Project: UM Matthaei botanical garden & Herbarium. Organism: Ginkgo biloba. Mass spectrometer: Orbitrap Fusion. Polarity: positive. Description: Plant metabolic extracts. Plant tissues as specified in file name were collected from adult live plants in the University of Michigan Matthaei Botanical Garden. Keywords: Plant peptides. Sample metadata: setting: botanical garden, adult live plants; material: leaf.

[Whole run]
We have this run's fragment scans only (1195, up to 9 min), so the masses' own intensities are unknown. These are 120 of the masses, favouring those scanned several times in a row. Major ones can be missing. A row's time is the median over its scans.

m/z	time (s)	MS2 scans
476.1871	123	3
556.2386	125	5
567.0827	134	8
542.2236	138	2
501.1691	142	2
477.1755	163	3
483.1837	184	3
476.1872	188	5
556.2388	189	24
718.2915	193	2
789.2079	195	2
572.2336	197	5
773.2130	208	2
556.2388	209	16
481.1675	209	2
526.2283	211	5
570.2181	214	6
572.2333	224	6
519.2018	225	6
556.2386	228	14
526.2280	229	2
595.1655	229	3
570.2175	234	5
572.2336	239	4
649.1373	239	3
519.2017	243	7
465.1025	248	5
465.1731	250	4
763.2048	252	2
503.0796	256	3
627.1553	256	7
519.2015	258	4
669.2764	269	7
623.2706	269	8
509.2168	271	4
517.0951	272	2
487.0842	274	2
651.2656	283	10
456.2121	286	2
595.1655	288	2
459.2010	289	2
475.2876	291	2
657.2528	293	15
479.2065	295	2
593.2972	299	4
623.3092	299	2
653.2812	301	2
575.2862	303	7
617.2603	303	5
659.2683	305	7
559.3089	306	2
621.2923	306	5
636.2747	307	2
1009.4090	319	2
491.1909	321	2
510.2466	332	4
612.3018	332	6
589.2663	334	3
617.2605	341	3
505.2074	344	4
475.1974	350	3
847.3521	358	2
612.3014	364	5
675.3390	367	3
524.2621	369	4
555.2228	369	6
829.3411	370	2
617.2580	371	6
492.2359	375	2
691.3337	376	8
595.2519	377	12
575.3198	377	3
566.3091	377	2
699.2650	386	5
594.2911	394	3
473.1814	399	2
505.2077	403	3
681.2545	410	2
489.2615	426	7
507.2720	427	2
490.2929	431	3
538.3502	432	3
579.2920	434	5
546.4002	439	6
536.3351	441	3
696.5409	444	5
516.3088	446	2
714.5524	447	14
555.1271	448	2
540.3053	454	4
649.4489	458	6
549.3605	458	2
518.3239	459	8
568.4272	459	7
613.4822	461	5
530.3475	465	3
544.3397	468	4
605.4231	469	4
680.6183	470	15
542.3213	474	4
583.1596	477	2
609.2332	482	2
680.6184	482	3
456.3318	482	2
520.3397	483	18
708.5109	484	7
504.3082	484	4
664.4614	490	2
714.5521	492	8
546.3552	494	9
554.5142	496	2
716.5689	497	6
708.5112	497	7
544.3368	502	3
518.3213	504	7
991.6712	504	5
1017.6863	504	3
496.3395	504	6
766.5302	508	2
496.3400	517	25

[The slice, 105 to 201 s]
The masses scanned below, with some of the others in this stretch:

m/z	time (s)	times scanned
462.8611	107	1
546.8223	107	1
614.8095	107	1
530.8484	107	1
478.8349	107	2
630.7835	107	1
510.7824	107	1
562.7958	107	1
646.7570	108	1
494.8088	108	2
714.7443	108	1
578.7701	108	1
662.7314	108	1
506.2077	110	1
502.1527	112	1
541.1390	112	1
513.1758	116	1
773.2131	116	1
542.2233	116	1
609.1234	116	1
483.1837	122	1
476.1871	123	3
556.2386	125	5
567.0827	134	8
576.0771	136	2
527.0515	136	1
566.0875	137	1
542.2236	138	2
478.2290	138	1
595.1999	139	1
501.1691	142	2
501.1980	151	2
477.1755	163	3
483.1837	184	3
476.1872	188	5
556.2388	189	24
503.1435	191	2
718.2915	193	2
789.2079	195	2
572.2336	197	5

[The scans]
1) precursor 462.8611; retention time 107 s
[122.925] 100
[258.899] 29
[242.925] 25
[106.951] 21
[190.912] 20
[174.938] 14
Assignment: Likely inorganic or metal-containing ion.

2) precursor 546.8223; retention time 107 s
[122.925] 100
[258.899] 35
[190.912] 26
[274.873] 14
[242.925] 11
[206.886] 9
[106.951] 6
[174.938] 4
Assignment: Likely inorganic or metal-containing ion.

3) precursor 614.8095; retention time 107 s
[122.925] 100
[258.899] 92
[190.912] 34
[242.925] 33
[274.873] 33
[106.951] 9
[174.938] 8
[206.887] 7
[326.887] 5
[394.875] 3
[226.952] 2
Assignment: Likely inorganic or metal-containing ion.

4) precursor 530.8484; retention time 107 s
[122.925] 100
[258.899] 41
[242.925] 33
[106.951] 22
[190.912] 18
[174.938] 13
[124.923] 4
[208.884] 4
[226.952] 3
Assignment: Likely inorganic or metal-containing ion.

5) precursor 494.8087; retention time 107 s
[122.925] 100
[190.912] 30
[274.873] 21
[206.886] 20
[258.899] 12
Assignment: Likely inorganic or metal-containing ion.

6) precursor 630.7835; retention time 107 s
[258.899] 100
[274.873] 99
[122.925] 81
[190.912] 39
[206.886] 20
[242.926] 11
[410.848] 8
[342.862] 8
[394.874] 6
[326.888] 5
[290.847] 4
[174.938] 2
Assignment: Likely inorganic or metal-containing ion.

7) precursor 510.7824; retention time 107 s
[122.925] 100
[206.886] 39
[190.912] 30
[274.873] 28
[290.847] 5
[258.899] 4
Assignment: Likely inorganic or metal-containing ion.

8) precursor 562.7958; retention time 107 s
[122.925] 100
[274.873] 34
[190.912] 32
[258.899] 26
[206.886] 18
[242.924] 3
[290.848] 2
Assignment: Likely inorganic or metal-containing ion.

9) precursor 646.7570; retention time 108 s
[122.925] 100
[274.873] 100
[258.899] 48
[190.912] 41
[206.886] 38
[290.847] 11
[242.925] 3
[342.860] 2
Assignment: Likely inorganic or metal-containing ion.

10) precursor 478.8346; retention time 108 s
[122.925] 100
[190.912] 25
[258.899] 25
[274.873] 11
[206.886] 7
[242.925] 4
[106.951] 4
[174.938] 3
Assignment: Likely inorganic or metal-containing ion.

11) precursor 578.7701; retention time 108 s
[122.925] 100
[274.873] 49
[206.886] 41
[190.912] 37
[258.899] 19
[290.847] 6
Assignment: Likely inorganic or metal-containing ion.

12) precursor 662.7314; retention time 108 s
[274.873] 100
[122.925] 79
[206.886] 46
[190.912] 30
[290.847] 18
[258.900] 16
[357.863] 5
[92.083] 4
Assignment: Likely inorganic or metal-containing ion.

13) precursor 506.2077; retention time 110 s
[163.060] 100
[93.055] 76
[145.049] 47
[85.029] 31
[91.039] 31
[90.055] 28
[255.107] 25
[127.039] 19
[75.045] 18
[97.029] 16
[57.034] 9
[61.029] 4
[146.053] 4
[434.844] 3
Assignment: Ion formula probably C18H36NO15+.
Peaks:
- m/z 255.107 C9H19O8+
- m/z 163.060 C6H11O5+
- m/z 145.049 C6H9O4+
- m/z 127.039 C6H7O3+
- m/z 97.029 C5H5O2+
- m/z 93.055 C3H9O3+
- m/z 91.039 C3H7O3+
- m/z 85.029 C4H5O2+
- m/z 75.045 C3H7O2+
- m/z 61.029 C2H5O2+
- m/z 57.034 C3H5O+

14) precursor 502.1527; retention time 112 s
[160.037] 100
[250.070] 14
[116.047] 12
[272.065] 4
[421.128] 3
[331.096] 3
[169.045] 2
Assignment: Ion formula probably C19H29NNaO13+. Another ion of the same compound would help confirm this.
Peaks:
- m/z 160.037 C7H7NNaO2+
- m/z 116.047 C6H7NNa+

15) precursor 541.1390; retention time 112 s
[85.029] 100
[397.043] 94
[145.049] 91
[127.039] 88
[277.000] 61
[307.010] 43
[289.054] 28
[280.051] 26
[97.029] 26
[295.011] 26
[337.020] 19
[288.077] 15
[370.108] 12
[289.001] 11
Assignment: Fragments with one fitting formula: 145.049 C6H9O4+, 127.039 C6H7O3+, 97.029 C5H5O2+, 85.029 C4H5O2+.

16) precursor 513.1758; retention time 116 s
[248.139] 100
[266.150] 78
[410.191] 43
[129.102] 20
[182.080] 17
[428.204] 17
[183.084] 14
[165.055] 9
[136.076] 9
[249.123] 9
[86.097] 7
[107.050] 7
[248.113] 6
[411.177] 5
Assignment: Formula candidates: C20H29N6O8S+, score 0.09. Fragments with one fitting formula: 136.076 C8H10NO+, 129.102 C6H13N2O+, 107.050 C7H7O+, 86.097 C5H12N+.

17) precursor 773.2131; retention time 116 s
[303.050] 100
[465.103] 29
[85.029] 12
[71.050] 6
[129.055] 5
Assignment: C33H41O21+; most likely C33H40O21 as [M+H]+. No structure assigned.
Candidates for C33H40O21 [M+H]+, with the chance of each:
- CC1OC(OC2C(Oc3c(-c4ccc(O)c(O)c4)oc4cc(OC5OC(CO)C(O)C(O)C5O)cc(O)c4c3=O)OC(CO)C(O)C2O)C(O)C(O)C1O, p=8%
- CC1OC(OCC2OC(Oc3c(-c4ccc(O)cc4)oc4cc(O)c(OC5OC(CO)C(O)C(O)C5O)c(O)c4c3=O)C(O)C(O)C2O)C(O)C(O)C1O, p=4%
- CC1OC(OCC2OC(Oc3cc(O)c4c(=O)c(OC5OC(CO)C(O)C(O)C5O)c(-c5ccc(O)c(O)c5)oc4c3)C(O)C(O)C2O)C(O)C(O)C1O, p=3%
- none of these, p=85%
Peaks:
- m/z 465.103 C21H21O12+
- m/z 303.050 C15H11O7+
- m/z 129.055 C6H9O3+
- m/z 85.029 C4H5O2+
- m/z 71.050 C4H7O+

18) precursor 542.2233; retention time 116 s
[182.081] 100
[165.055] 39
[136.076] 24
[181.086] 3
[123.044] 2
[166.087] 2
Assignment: Formula only (level 4): ion C25H36NO12+; adduct uncertain.
Peaks:
- m/z 182.081 C9H12NO3+
- m/z 165.055 C9H9O3+

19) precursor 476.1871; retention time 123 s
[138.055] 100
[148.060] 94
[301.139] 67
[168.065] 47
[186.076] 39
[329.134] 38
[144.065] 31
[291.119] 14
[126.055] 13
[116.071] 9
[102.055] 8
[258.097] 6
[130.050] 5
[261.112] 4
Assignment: C19H29N3O11, seen as [M+H]+. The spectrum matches (anNAM)-Ae, CC(=O)NC1C2OCC(O2)C(O)C1OC(C)C(=O)NC(C)C(=O)NC(CCC(=O)O)C(=O)O (MSI level 2).
Peaks:
- m/z 329.134 C14H21N2O7+
- m/z 301.139 C13H21N2O6+
- m/z 258.097 C11H16NO6+
- m/z 186.076 C8H12NO4+
- m/z 168.065 C8H10NO3+
- m/z 148.060 C5H10NO4+
- m/z 144.065 C6H10NO3+
- m/z 138.055 C7H8NO2+
- m/z 130.050 C5H8NO3+
- m/z 126.055 C6H8NO2+
- m/z 116.071 C5H10NO2+
- m/z 102.055 C4H8NO2+

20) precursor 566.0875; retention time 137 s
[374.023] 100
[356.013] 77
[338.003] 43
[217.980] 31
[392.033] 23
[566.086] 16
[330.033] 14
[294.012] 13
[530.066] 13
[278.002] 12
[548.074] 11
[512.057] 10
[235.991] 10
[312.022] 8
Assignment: Losses from the precursor: 3 H2O to 512.057.

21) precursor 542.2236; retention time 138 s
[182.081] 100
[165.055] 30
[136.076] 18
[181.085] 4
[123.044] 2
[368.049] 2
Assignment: Formula candidates: C25H36NO12+, score 0.82. If right, neutral C25H32O12, [M+NH4]+. Assuming C25H36NO12+: fragment formulas: 182.081 C9H12NO3+, 181.085 C10H13O3+, 165.055 C9H9O3+.

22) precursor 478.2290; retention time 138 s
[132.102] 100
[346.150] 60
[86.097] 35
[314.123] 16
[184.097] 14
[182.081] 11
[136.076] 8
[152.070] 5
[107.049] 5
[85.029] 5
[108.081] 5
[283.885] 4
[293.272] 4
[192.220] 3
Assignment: Ion formula probably C21H36NO11+. This scan alone may not settle the call.
Peaks:
- m/z 346.150 C15H24NO8+
- m/z 314.123 C14H20NO7+
- m/z 184.097 C9H14NO3+
- m/z 182.081 C9H12NO3+
- m/z 152.070 C8H10NO2+
- m/z 136.076 C8H10NO+
- m/z 132.102 C6H14NO2+
- m/z 108.081 C7H10N+
- m/z 107.049 C7H7O+
- m/z 86.097 C5H12N+
- m/z 85.029 C4H5O2+

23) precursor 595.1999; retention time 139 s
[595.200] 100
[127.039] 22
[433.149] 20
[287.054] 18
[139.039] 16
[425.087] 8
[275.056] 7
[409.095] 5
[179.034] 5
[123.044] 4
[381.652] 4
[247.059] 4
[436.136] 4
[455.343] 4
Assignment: Ion formula probably C26H36NaO14+.
Peaks:
- m/z 595.200 precursor
- m/z 436.136 C21H24O10+•
- m/z 275.056 C14H11O6+
- m/z 179.034 C9H7O4+
- m/z 139.039 C7H7O3+
- m/z 127.039 C6H7O3+
- m/z 123.044 C7H7O2+

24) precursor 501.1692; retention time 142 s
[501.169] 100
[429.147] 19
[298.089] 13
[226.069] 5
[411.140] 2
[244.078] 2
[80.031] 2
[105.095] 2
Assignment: The ion is C19H30N2NaO12+.
Peaks:
- m/z 501.169 precursor
- m/z 411.140 C18H23N2O9+
- m/z 226.069 C8H13NNaO5+

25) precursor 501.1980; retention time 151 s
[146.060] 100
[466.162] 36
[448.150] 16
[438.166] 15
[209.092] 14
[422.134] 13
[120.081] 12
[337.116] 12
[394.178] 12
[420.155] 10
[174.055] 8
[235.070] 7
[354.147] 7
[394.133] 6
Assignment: Losses from the precursor: H2O + NH3 to 466.162. Fragments with one fitting formula: 146.060 C9H8NO+, 120.081 C8H10N+.

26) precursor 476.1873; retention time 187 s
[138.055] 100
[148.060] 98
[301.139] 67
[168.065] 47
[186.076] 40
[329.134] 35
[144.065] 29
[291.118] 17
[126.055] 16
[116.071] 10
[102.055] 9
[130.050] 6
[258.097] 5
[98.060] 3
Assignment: Neutral formula C19H29N3O11 ([M+H]+); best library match (anNAM)-Ae, SMILES CC(=O)NC1C2OCC(O2)C(O)C1OC(C)C(=O)NC(C)C(=O)NC(CCC(=O)O)C(=O)O.
Peaks:
- m/z 329.134 C14H21N2O7+
- m/z 301.139 C13H21N2O6+
- m/z 258.097 C11H16NO6+
- m/z 186.076 C8H12NO4+
- m/z 168.065 C8H10NO3+
- m/z 148.060 C5H10NO4+
- m/z 144.065 C6H10NO3+
- m/z 138.055 C7H8NO2+
- m/z 130.050 C5H8NO3+
- m/z 126.055 C6H8NO2+
- m/z 116.071 C5H10NO2+
- m/z 102.055 C4H8NO2+
- m/z 98.060 C5H8NO+

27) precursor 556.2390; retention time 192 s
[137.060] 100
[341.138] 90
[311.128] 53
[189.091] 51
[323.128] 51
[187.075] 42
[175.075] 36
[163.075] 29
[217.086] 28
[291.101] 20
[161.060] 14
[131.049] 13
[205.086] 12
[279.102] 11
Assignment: [M+NH4]+ of C26H34O12; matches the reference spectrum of COc1cc(C(O)C2COC(c3ccc(OC4OC(CO)C(O)C(O)C4O)c(OC)c3)C2CO)ccc1O. The isomer olivil 4-O-glucopyranoside (COc1cc(CC2(O)COC(c3ccc(OC4OC(CO)C(O)C(O)C4O)c(OC)c3)C2CO)ccc1O) fits about as well.
Peaks:
- m/z 279.102 C18H15O3+
- m/z 217.086 C13H13O3+
- m/z 205.086 C12H13O3+
- m/z 189.091 C12H13O2+
- m/z 187.075 C12H11O2+
- m/z 175.075 C11H11O2+
- m/z 163.075 C10H11O2+
- m/z 137.060 C8H9O2+

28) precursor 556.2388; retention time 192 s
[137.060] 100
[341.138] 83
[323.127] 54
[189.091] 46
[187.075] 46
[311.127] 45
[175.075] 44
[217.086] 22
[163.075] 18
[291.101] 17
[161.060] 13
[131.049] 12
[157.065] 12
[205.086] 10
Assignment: Level 2: C26H34O12 | [M+NH4]+ | COc1cc(C(O)C2COC(c3ccc(OC4OC(CO)C(O)C(O)C4O)c(OC)c3)C2CO)ccc1O Alternative with the same formula: olivil 4-O-glucopyranoside (COc1cc(CC2(O)COC(c3ccc(OC4OC(CO)C(O)C(O)C4O)c(OC)c3)C2CO)ccc1O).
Peaks:
- m/z 291.101 C19H15O3+
- m/z 217.086 C13H13O3+
- m/z 205.086 C12H13O3+
- m/z 189.091 C12H13O2+
- m/z 187.075 C12H11O2+
- m/z 175.075 C11H11O2+
- m/z 163.075 C10H11O2+
- m/z 157.065 C11H9O+
- m/z 137.060 C8H9O2+

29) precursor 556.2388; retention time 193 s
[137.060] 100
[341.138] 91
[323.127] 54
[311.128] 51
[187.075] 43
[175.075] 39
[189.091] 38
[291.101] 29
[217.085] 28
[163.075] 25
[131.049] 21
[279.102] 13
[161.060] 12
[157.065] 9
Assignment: C26H34O12, [M+NH4]+, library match (level 2). SMILES COc1cc(C(O)C2COC(c3ccc(OC4OC(CO)C(O)C(O)C4O)c(OC)c3)C2CO)ccc1O The isomer olivil 4-O-glucopyranoside (COc1cc(CC2(O)COC(c3ccc(OC4OC(CO)C(O)C(O)C4O)c(OC)c3)C2CO)ccc1O) fits about as well.
Peaks:
- m/z 279.102 C18H15O3+
- m/z 189.091 C12H13O2+
- m/z 187.075 C12H11O2+
- m/z 175.075 C11H11O2+
- m/z 163.075 C10H11O2+
- m/z 157.065 C11H9O+
- m/z 137.060 C8H9O2+

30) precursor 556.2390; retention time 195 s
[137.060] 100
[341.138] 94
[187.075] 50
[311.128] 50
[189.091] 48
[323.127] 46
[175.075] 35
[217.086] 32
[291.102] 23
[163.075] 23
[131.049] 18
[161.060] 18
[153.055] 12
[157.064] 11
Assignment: [M+NH4]+ of C26H34O12; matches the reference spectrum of COc1cc(C(O)C2COC(c3ccc(OC4OC(CO)C(O)C(O)C4O)c(OC)c3)C2CO)ccc1O. Could also be olivil 4-O-glucopyranoside (COc1cc(CC2(O)COC(c3ccc(OC4OC(CO)C(O)C(O)C4O)c(OC)c3)C2CO)ccc1O).
Peaks:
- m/z 291.102 C19H15O3+
- m/z 217.086 C13H13O3+
- m/z 189.091 C12H13O2+
- m/z 187.075 C12H11O2+
- m/z 175.075 C11H11O2+
- m/z 163.075 C10H11O2+
- m/z 157.064 C11H9O+
- m/z 153.055 C8H9O3+
- m/z 137.060 C8H9O2+

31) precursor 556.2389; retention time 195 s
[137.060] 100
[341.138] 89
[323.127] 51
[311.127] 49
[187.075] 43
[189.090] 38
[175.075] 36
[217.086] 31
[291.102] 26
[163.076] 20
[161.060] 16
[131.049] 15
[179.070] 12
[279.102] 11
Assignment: [M+NH4]+ of C26H34O12; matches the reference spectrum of COc1cc(C(O)C2COC(c3ccc(OC4OC(CO)C(O)C(O)C4O)c(OC)c3)C2CO)ccc1O. The isomer olivil 4-O-glucopyranoside (COc1cc(CC2(O)COC(c3ccc(OC4OC(CO)C(O)C(O)C4O)c(OC)c3)C2CO)ccc1O) fits about as well.
Peaks:
- m/z 291.102 C19H15O3+
- m/z 279.102 C18H15O3+
- m/z 217.086 C13H13O3+
- m/z 189.090 C12H13O2+
- m/z 187.075 C12H11O2+
- m/z 175.075 C11H11O2+
- m/z 163.076 C10H11O2+
- m/z 137.060 C8H9O2+

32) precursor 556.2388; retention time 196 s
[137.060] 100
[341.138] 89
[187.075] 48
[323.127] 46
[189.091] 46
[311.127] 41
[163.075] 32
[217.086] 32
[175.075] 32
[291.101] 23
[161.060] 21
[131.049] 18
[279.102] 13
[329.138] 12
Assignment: Level 2: C26H34O12 | [M+NH4]+ | COc1cc(C(O)C2COC(c3ccc(OC4OC(CO)C(O)C(O)C4O)c(OC)c3)C2CO)ccc1O The spectrum does not separate it from olivil 4-O-glucopyranoside (COc1cc(CC2(O)COC(c3ccc(OC4OC(CO)C(O)C(O)C4O)c(OC)c3)C2CO)ccc1O).
Peaks:
- m/z 291.101 C19H15O3+
- m/z 279.102 C18H15O3+
- m/z 217.086 C13H13O3+
- m/z 189.091 C12H13O2+
- m/z 187.075 C12H11O2+
- m/z 175.075 C11H11O2+
- m/z 163.075 C10H11O2+
- m/z 137.060 C8H9O2+

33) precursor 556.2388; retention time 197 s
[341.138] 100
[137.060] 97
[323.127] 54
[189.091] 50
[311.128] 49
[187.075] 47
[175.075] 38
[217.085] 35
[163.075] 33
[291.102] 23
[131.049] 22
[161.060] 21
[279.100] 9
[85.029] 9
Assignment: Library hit: COc1cc(C(O)C2COC(c3ccc(OC4OC(CO)C(O)C(O)C4O)c(OC)c3)C2CO)ccc1O; C26H34O12; [M+NH4]+. The isomer olivil 4-O-glucopyranoside (COc1cc(CC2(O)COC(c3ccc(OC4OC(CO)C(O)C(O)C4O)c(OC)c3)C2CO)ccc1O) fits about as well.
Peaks:
- m/z 291.102 C19H15O3+
- m/z 217.085 C13H13O3+
- m/z 189.091 C12H13O2+
- m/z 187.075 C12H11O2+
- m/z 175.075 C11H11O2+
- m/z 163.075 C10H11O2+
- m/z 137.060 C8H9O2+

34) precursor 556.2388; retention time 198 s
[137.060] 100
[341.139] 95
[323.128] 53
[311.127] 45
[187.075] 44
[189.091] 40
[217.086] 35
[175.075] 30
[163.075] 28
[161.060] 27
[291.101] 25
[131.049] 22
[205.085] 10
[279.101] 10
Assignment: COc1cc(C(O)C2COC(c3ccc(OC4OC(CO)C(O)C(O)C4O)c(OC)c3)C2CO)ccc1O or a close isomer (C26H34O12, [M+NH4]+).
Candidates for C26H34O12 [M+NH4]+, with the chance of each:
- olivil 4-O-glucopyranoside, COc1cc(CC2(O)COC(c3ccc(OC4OC(CO)C(O)C(O)C4O)c(OC)c3)C2CO)ccc1O, p=8%
- COc1cc(C(O)C2COC(c3ccc(OC4OC(CO)C(O)C(O)C4O)c(OC)c3)C2CO)ccc1O, p=8%
- Olivil 4'-O-glucoside, COc1cc(C2OCC(O)(Cc3ccc(OC4OC(CO)C(O)C(O)C4O)c(OC)c3)C2CO)ccc1O, p=6%
- COc1cc2c(cc1O)CC(O)(CO)C(CO)C2c1ccc(OC2OC(CO)C(O)C(O)C2O)c(OC)c1, p=5%
- Tanegoside (Not validated), COc1cc(C2OCC(C(OC3OC(CO)C(O)C(O)C3O)c3ccc(O)c(OC)c3)C2CO)ccc1O, p=4%
- none of these, p=69%
Peaks:
- m/z 279.101 C18H15O3+
- m/z 217.086 C13H13O3+
- m/z 189.091 C12H13O2+
- m/z 187.075 C12H11O2+
- m/z 175.075 C11H11O2+
- m/z 163.075 C10H11O2+
- m/z 161.060 C10H9O2+
- m/z 137.060 C8H9O2+
- m/z 131.049 C9H7O+

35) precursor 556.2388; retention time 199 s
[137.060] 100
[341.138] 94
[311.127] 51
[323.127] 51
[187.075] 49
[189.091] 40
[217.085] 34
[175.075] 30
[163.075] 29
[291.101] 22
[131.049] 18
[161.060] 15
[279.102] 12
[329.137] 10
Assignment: [M+NH4]+ of C26H34O12; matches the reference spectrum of COc1cc(C(O)C2COC(c3ccc(OC4OC(CO)C(O)C(O)C4O)c(OC)c3)C2CO)ccc1O. Could also be olivil 4-O-glucopyranoside (COc1cc(CC2(O)COC(c3ccc(OC4OC(CO)C(O)C(O)C4O)c(OC)c3)C2CO)ccc1O).
Peaks:
- m/z 279.102 C18H15O3+
- m/z 217.085 C13H13O3+
- m/z 189.091 C12H13O2+
- m/z 187.075 C12H11O2+
- m/z 175.075 C11H11O2+
- m/z 163.075 C10H11O2+
- m/z 137.060 C8H9O2+

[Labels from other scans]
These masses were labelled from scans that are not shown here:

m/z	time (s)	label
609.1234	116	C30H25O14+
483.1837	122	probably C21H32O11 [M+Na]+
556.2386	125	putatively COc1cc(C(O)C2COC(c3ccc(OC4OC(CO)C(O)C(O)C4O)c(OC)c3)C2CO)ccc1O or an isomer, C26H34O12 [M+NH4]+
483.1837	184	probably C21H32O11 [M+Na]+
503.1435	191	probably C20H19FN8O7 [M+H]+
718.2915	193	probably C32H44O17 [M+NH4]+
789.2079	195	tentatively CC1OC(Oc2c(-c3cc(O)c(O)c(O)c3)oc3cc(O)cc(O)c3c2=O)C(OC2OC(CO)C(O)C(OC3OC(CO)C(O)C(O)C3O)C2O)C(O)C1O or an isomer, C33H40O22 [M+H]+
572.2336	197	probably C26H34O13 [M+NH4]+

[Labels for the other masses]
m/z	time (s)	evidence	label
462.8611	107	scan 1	probably an inorganic or metal-containing ion
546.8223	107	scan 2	probably an inorganic or metal-containing ion
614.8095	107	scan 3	probably an inorganic or metal-containing ion
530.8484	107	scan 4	probably an inorganic or metal-containing ion
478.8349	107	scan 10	probably an inorganic or metal-containing ion
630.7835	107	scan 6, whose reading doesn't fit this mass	unlabelled
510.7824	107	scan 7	probably an inorganic or metal-containing ion
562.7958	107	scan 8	probably an inorganic or metal-containing ion
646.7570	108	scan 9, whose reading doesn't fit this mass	unlabelled
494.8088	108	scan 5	probably an inorganic or metal-containing ion
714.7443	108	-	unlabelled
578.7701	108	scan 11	probably an inorganic or metal-containing ion
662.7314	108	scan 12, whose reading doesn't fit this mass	unlabelled
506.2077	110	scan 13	tentatively C18H36NO15+
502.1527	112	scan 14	tentatively C19H29NNaO13+
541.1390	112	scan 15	unlabelled
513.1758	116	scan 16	unlabelled
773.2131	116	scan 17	probably C33H40O21 [M+H]+
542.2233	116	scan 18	C25H36NO12+
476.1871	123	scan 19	putatively (anNAM)-Ae, C19H29N3O11 [M+H]+
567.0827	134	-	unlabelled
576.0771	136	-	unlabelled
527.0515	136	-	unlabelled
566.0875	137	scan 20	unlabelled
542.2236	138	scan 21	unlabelled
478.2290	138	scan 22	tentatively C21H36NO11+
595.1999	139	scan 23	tentatively C26H36NaO14+
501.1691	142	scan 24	C19H30N2NaO12+
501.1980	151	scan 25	unlabelled
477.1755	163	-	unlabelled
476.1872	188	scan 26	putatively (anNAM)-Ae, C19H29N3O11 [M+H]+
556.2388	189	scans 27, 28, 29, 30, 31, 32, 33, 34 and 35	putatively COc1cc(C(O)C2COC(c3ccc(OC4OC(CO)C(O)C(O)C4O)c(OC)c3)C2CO)ccc1O or an isomer, C26H34O12 [M+NH4]+